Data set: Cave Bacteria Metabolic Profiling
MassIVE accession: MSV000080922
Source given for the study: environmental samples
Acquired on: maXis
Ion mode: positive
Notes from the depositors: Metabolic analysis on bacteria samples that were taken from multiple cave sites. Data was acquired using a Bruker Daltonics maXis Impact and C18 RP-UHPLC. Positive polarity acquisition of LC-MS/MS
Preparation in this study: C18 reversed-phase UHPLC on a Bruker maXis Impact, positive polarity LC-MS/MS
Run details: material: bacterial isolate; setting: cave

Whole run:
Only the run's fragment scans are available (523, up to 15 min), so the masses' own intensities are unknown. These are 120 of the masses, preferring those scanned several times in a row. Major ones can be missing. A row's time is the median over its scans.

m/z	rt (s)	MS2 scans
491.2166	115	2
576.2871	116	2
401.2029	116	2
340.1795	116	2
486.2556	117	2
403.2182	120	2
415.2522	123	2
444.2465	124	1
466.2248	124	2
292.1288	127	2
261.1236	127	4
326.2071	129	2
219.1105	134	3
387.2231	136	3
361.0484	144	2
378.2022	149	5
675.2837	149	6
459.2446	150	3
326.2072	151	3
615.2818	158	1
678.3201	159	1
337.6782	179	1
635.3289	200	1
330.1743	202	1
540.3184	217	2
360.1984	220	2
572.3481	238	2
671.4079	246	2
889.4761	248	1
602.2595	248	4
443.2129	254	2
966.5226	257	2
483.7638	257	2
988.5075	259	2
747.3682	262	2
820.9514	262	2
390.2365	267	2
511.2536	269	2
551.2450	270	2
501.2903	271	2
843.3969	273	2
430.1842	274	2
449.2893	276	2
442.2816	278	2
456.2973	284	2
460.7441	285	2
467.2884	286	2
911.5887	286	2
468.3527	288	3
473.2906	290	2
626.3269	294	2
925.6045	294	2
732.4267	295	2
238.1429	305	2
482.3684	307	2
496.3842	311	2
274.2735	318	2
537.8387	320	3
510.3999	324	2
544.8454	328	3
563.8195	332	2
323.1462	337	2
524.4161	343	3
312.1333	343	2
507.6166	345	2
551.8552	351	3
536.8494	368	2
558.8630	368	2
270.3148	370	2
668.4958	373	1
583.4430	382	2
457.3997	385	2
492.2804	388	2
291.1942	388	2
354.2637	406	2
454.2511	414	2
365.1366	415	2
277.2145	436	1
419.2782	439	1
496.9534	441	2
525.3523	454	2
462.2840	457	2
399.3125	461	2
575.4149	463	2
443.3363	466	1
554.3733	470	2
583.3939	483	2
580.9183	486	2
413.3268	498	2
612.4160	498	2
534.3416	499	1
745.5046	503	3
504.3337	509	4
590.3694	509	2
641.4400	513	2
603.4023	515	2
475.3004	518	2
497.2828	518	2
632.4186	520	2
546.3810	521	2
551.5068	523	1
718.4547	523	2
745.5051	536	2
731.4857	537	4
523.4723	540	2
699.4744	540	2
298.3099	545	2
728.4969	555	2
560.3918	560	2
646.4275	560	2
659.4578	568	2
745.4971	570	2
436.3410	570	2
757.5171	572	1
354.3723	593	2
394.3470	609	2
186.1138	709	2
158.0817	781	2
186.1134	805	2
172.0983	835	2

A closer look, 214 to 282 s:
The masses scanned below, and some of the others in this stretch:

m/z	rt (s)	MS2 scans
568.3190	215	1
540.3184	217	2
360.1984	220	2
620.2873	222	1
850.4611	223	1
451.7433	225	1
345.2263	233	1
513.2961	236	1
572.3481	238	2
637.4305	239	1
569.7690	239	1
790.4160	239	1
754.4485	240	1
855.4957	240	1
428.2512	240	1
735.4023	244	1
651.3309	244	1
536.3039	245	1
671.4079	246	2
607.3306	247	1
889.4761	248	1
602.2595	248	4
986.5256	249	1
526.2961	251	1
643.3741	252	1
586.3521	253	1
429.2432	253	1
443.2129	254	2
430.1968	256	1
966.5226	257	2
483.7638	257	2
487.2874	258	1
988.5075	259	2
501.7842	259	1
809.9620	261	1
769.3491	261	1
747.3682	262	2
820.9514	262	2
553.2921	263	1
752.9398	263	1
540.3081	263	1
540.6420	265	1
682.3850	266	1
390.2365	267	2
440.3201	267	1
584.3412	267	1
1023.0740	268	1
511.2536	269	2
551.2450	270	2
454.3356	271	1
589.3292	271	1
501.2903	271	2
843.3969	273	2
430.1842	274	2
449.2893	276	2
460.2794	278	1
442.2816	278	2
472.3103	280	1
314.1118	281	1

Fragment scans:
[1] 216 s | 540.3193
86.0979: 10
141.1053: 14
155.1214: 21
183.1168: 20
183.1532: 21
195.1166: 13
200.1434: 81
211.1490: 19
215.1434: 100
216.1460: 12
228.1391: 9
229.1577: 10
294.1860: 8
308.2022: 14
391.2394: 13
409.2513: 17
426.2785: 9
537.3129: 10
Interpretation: Ion formula probably C29H42N5O5+. Another ion of the same compound would help confirm this. Confidence 0.79.
Peak formulas, by exact mass:
- 86.0979 C5H12N+
- 183.1168 C14H15+
- 195.1166 C15H15+
- 200.1434 C14H18N+
- 211.1490 C16H19+
- 215.1434 C15H19O+
- 228.1391 C15H18NO+
- 229.1577 C16H21O+
- 294.1860 C20H24NO+
- 308.2022 C21H26NO+
- 391.2394 C25H31N2O2+
- 409.2513 C25H33N2O3+

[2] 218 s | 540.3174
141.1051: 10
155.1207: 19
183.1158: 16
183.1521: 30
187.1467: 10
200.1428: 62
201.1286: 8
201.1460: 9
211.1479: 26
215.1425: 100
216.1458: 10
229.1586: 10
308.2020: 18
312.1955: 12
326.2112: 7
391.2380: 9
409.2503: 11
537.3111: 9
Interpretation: Composition C29H42N5O5+; not identified further. Another ion of the same compound would help confirm this. Confidence 0.91.
Peak formulas, by exact mass:
- 183.1158 C14H15+
- 187.1467 C14H19+
- 200.1428 C14H18N+
- 201.1286 C14H17O+
- 211.1479 C16H19+
- 215.1425 C15H19O+
- 229.1586 C16H21O+
- 308.2020 C21H26NO+
- 409.2503 C25H33N2O3+

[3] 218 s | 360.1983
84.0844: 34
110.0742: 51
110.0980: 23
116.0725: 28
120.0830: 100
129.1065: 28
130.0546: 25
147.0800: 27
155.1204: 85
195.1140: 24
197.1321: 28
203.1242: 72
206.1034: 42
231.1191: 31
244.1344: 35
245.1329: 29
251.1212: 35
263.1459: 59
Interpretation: Low-mass fragments fit 116.0725 C5H10NO2+, 110.0980 C7H12N+.

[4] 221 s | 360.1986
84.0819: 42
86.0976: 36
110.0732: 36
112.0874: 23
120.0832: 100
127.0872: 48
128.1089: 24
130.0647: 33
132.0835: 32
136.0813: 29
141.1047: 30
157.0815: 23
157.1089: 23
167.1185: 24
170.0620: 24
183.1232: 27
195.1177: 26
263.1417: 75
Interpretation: Low-mass fragments fit 128.1089 C7H14NO+, 86.0976 C5H12N+, 84.0819 C5H10N+.

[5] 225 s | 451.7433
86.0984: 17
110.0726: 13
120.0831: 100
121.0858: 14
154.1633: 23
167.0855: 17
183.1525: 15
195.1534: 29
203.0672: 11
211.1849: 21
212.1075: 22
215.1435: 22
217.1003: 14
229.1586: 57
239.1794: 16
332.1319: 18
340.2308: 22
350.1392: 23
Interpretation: Low-mass fragments fit 86.0984 C5H12N+.

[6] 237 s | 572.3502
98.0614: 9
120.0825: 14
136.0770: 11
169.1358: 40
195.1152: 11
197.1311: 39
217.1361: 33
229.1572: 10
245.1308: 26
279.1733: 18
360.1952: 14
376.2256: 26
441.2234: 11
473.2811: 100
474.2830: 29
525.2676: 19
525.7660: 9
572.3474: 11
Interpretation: [M+H]+ of C30H45N5O6; a weak lead is CC(C)CC(NC(=O)C(Cc1ccccc1)NC(=O)C1CCCN1C(=O)C1CCCN1C(=O)C(N)C(C)C)C(=O)O or something close to it. Confidence 0.53.
Peak formulas, by exact mass:
- 98.0614 C5H8NO+
- 120.0825 C8H10N+
- 136.0770 C8H10NO+
- 197.1311 C15H17+
- 217.1361 C13H17N2O+
- 360.1952 C19H26N3O4+
- 441.2234 C26H33O6+
- 473.2811 C25H37N4O5+
- 572.3474 C30H46N5O6+ precursor

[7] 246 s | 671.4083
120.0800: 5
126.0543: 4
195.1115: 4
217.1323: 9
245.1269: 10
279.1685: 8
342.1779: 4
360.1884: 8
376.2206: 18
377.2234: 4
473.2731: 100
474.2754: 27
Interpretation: [M+H]+ of C35H54N6O7; a weak lead is CC(C)CC(NC(=O)C(Cc1ccccc1)NC(=O)C1CCCN1C(=O)C1CCCN1C(=O)C(NC(=O)C(N)C(C)C)C(C)C)C(=O)O or something close to it. Confidence 0.58. Likely class: Polypeptides.
Peak formulas, by exact mass:
- 120.0800 C8H10N+
- 126.0543 C6H8NO2+

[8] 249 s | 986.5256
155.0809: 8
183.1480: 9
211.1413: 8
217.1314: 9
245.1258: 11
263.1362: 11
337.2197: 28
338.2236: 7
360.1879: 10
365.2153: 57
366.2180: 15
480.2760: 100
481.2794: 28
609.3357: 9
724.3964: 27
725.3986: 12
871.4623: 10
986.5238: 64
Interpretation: [M+H]+ of C51H71N9O11; a weak lead is CCC(C)C(NC(=O)C1CCCN1C(=O)CNC(=O)C1CCCN1C(=O)C(Cc1ccccc1)NC(=O)C1CCCN1C(=O)C(Cc1ccc(O)cc1)NC(=O)C(N)C(C)C)C(=O)N1CCCC1C(=O)O or something close to it. Confidence 0.53.
Peak formulas, by exact mass:
- 155.0809 C7H11N2O2+
- 986.5238 C51H72N9O11+ precursor

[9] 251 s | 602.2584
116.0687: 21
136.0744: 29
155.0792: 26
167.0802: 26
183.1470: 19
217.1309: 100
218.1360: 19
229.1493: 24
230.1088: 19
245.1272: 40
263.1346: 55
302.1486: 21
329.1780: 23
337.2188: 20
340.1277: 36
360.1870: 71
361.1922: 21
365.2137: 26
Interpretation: Ion C29H40N5O7S+, likely [M+H]+ of C29H39N5O7S; structure open. A better scan would help confirm this. Confidence 0.85.
Peak formulas, by exact mass:
- 217.1309 C8H17N4O3+
- 229.1493 C10H21N4S+
Possible structures for C29H39N5O7S [M+H]+ (probability):
- CSCCC(NC(=O)C1CCC(=O)N1)C(=O)N1CCCC1C(=O)NC(Cc1ccccc1)C(=O)N1CCCC1C(=O)O (in silico): 17%
- something else: 83%

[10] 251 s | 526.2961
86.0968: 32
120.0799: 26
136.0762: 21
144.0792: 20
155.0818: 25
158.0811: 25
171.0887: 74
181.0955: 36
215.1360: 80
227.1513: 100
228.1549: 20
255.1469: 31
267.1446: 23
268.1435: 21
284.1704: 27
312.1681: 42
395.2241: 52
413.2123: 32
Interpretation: Low-mass fragments fit 86.0968 C5H12N+.

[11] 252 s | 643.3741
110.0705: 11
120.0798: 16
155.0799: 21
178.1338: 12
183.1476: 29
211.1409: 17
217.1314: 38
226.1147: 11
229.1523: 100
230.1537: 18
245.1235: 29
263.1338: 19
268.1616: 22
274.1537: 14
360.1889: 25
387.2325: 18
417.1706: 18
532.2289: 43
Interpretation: Ion C33H51N6O7+, likely [M+H]+ of C33H50N6O7; structure open. Confidence 0.87. Likely class: Polypeptides.
Peak formulas, by exact mass:
- 110.0705 C5H8N3+
- 120.0798 C8H10N+
- 178.1338 C10H16N3+
- 211.1409 C6H19N4O4+
- 226.1147 C5H16N5O5+
- 229.1523 C11H21N2O3+
- 263.1338 C9H19N4O5+
- 268.1616 C8H22N5O5+
- 417.1706 C21H25N2O7+

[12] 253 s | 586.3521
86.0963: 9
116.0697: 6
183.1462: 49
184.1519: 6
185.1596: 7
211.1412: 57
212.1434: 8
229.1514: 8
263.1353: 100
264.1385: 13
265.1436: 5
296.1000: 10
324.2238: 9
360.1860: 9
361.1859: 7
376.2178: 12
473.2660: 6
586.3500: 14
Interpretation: Ion C31H48N5O6+, likely [M+H]+ of C31H47N5O6; structure open. Confidence 0.96.
Peak formulas, by exact mass:
- 86.0963 C5H12N+
- 116.0697 C5H10NO2+
- 211.1412 C6H19N4O4+
- 263.1353 C9H19N4O5+
- 324.2238 C12H30N5O5+
- 360.1860 C14H26N5O6+
- 361.1859 C18H25N4O4+
- 376.2178 C15H30N5O6+
- 473.2660 C26H37N2O6+
Possible structures for C31H47N5O6 [M+H]+ (probability):
- CC(C)CC(N)C(=O)N1CCCC1C(=O)NC(CC(C)C)C(=O)N1CCCC1C(=O)NC(Cc1ccccc1)C(=O)O: 10%
- CCC(C)C(NC(=O)C1CCCN1C(=O)C(N)CC(C)C)C(=O)N1CCCC1C(=O)NC(Cc1ccccc1)C(=O)O (in silico): 3%
- something else: 87%

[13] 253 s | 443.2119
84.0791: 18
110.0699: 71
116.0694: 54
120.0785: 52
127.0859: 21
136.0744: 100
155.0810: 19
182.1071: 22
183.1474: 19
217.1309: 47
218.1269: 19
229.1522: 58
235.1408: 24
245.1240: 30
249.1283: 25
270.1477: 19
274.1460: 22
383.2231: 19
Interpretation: Low-mass fragments fit 116.0694 C5H10NO2+, 84.0791 C5H10N+.

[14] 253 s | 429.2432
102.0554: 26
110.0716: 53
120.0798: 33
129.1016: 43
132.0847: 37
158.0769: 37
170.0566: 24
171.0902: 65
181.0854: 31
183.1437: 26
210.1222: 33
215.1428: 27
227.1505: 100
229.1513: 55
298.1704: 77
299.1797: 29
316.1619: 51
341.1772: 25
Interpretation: Low-mass fragments fit 102.0554 C4H8NO2+.

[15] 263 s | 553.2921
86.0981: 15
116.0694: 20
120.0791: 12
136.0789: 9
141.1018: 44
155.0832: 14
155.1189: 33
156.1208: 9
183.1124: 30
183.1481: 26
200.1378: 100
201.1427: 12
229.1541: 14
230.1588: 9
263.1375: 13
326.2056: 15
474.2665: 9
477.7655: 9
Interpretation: Low-mass fragments fit 116.0694 C5H10NO2+, 86.0981 C5H12N+.

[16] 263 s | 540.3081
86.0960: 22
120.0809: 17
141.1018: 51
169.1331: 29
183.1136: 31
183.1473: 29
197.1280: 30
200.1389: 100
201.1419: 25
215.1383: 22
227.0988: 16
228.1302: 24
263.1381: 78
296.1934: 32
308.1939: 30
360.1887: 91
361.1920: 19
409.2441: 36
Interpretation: Low-mass fragments fit 86.0960 C5H12N+.

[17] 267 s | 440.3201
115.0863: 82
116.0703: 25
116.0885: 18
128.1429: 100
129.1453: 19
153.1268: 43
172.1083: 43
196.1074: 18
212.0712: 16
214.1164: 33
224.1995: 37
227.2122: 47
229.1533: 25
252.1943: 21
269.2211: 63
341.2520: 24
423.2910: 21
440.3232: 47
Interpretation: Losses from the precursor: NH3 to 423.2910. Low-mass fragments fit 128.1429 C8H18N+, 116.0703 C5H10NO2+, 115.0863 C5H11N2O+.

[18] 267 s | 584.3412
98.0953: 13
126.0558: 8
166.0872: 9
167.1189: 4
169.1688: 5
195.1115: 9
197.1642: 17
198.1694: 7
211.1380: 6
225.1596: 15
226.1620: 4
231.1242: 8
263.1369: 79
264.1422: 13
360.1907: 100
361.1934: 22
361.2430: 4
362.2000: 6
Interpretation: Ion C31H46N5O6+, likely [M+H]+ of C31H45N5O6; structure open. Confidence 0.93. Likely class: Polypeptides.
Peak formulas, by exact mass:
- 98.0953 C6H12N+
- 126.0558 C6H8NO2+
- 166.0872 C9H12NO2+
- 167.1189 C9H15N2O+
- 169.1688 C10H21N2+
- 197.1642 C11H21N2O+
- 211.1380 C6H19N4O4+
- 225.1596 C12H21N2O2+

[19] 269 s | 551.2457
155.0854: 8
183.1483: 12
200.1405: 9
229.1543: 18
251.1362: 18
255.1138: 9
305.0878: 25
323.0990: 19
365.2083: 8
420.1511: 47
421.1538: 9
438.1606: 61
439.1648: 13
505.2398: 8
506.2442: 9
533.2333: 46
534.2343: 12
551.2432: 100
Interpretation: Ion C27H36N4NaO7+, likely [M+Na]+ of C27H36N4O7; structure open. A better scan would help confirm this. Confidence 0.79.
Peak formulas, by exact mass:
- 155.0854 C12H11+
- 420.1511 C21H23N3NaO5+
- 438.1606 C21H25N3NaO6+
- 505.2398 C26H34N4NaO5+
- 533.2333 C27H34N4NaO6+
- 551.2432 C27H36N4NaO7+ precursor

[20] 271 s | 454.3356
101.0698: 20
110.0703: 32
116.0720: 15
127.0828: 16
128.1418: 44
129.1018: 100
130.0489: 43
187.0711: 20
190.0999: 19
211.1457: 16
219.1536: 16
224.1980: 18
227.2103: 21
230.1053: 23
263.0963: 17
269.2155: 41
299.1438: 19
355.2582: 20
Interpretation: Low-mass fragments fit 128.1418 C8H18N+, 116.0720 C5H10NO2+, 101.0698 C4H9N2O+.

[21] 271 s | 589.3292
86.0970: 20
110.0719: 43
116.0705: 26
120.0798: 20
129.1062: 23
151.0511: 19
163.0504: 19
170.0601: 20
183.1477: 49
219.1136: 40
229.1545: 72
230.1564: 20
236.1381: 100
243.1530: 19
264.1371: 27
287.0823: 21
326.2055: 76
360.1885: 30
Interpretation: Low-mass fragments fit 116.0705 C5H10NO2+, 86.0970 C5H12N+.

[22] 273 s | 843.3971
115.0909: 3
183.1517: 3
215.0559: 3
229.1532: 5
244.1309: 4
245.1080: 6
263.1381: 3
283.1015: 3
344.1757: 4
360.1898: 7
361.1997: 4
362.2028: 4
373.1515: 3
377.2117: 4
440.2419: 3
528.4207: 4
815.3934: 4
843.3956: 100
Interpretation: Ion formula probably C41H56N8NaO10+. Another ion of the same compound would help confirm this. Confidence 0.66.

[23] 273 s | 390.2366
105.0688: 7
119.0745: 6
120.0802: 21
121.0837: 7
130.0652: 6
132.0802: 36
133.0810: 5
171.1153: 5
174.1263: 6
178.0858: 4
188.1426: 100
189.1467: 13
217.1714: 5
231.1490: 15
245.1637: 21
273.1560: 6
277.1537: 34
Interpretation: Ion formula probably C21H32N3O4+. Confidence 0.78.
Peak formulas, by exact mass:
- 105.0688 C8H9+
- 120.0802 C8H10N+
- 130.0652 C9H8N+
- 132.0802 C9H10N+
- 171.1153 C13H15+
- 174.1263 C12H16N+
- 178.0858 C10H12NO2+
- 188.1426 C13H18N+
- 217.1714 C14H21N2+
- 231.1490 C14H19N2O+
- 245.1637 C15H21N2O+
- 277.1537 C15H21N2O3+

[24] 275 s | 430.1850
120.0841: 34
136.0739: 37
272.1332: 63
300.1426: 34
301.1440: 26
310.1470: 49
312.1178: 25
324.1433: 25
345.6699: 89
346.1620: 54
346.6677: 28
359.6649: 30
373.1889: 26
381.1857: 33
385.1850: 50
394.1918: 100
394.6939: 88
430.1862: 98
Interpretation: Losses from the precursor: C5H7NO3 to 301.1440.

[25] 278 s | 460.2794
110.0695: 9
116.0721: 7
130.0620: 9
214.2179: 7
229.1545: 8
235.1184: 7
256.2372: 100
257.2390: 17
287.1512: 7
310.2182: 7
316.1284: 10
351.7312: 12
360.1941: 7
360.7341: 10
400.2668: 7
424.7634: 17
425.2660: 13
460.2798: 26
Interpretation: Low-mass fragments fit 116.0721 C5H10NO2+. Candidate ion formulas, none certain: C21H44NNaO6P+ 0.11.

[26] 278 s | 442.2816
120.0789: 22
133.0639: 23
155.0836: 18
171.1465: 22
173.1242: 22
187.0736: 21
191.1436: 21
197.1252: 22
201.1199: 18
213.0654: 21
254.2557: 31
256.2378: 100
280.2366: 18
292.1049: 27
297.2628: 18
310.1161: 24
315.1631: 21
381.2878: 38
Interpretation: No annotation.

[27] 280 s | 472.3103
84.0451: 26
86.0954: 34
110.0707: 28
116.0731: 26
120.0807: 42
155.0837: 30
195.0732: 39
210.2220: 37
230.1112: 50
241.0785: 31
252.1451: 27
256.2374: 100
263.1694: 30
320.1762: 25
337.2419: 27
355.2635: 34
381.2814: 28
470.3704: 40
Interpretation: Low-mass fragments fit 86.0954 C5H12N+, 84.0451 C4H6NO+.

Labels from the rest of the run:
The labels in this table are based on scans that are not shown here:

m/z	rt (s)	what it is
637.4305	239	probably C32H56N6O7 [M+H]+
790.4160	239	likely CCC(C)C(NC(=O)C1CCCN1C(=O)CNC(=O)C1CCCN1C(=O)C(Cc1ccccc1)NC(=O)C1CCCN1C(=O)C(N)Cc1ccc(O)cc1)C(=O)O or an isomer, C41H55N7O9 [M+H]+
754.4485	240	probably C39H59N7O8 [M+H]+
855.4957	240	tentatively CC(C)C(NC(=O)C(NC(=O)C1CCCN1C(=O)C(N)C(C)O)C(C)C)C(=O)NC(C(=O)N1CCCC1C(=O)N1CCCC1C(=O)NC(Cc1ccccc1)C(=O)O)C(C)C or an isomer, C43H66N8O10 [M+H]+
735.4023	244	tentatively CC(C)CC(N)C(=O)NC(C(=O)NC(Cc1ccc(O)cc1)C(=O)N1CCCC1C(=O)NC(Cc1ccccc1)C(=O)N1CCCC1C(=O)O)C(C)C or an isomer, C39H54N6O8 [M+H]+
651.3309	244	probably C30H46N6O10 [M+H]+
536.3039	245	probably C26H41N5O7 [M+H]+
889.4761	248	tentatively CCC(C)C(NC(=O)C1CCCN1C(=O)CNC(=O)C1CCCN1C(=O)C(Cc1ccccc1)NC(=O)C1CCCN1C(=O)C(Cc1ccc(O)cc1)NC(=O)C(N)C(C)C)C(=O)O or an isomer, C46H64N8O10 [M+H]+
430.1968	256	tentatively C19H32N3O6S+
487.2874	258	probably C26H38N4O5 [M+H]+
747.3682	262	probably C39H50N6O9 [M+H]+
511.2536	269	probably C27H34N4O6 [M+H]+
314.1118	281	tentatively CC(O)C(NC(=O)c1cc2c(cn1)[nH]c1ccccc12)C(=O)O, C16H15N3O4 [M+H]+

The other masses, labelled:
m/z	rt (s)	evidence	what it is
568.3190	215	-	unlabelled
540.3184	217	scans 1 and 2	tentatively C29H42N5O5+
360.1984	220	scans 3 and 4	unlabelled
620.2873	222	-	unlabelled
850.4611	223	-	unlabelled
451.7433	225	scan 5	unlabelled
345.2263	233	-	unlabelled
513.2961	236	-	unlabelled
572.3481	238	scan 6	tentatively CC(C)CC(NC(=O)C(Cc1ccccc1)NC(=O)C1CCCN1C(=O)C1CCCN1C(=O)C(N)C(C)C)C(=O)O or an isomer, C30H45N5O6 [M+H]+
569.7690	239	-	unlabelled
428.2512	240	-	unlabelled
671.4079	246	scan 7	tentatively CC(C)CC(NC(=O)C(Cc1ccccc1)NC(=O)C1CCCN1C(=O)C1CCCN1C(=O)C(NC(=O)C(N)C(C)C)C(C)C)C(=O)O or an isomer, C35H54N6O7 [M+H]+
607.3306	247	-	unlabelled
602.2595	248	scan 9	probably C29H39N5O7S [M+H]+
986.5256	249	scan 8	tentatively CCC(C)C(NC(=O)C1CCCN1C(=O)CNC(=O)C1CCCN1C(=O)C(Cc1ccccc1)NC(=O)C1CCCN1C(=O)C(Cc1ccc(O)cc1)NC(=O)C(N)C(C)C)C(=O)N1CCCC1C(=O)O or an isomer, C51H71N9O11 [M+H]+
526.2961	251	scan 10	unlabelled
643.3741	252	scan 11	probably C33H50N6O7 [M+H]+
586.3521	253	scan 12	probably C31H47N5O6 [M+H]+
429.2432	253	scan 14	unlabelled
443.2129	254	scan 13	unlabelled
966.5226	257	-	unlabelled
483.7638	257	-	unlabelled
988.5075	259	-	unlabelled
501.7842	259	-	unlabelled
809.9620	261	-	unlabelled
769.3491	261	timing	probably [M+Na]+ of the molecule that gives 747.3682 (C39H50N6O9)
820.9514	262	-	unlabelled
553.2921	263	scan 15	unlabelled
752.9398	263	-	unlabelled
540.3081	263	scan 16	unlabelled
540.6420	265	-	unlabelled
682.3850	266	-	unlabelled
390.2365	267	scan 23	tentatively C21H32N3O4+
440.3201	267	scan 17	unlabelled
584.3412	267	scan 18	probably C31H45N5O6 [M+H]+
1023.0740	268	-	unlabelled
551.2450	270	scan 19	probably C27H36N4O7 [M+Na]+
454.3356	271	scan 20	unlabelled
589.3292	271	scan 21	unlabelled
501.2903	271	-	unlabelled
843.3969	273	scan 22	tentatively C41H56N8NaO10+
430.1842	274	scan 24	unlabelled
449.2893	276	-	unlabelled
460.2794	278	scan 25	unlabelled
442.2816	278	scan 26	unlabelled
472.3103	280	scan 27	unlabelled

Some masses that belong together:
- At 262 s, 2 masses probably come from one molecule, C39H50N6O9: 747.3682 [M+H]+ and 769.3491 [M+Na]+.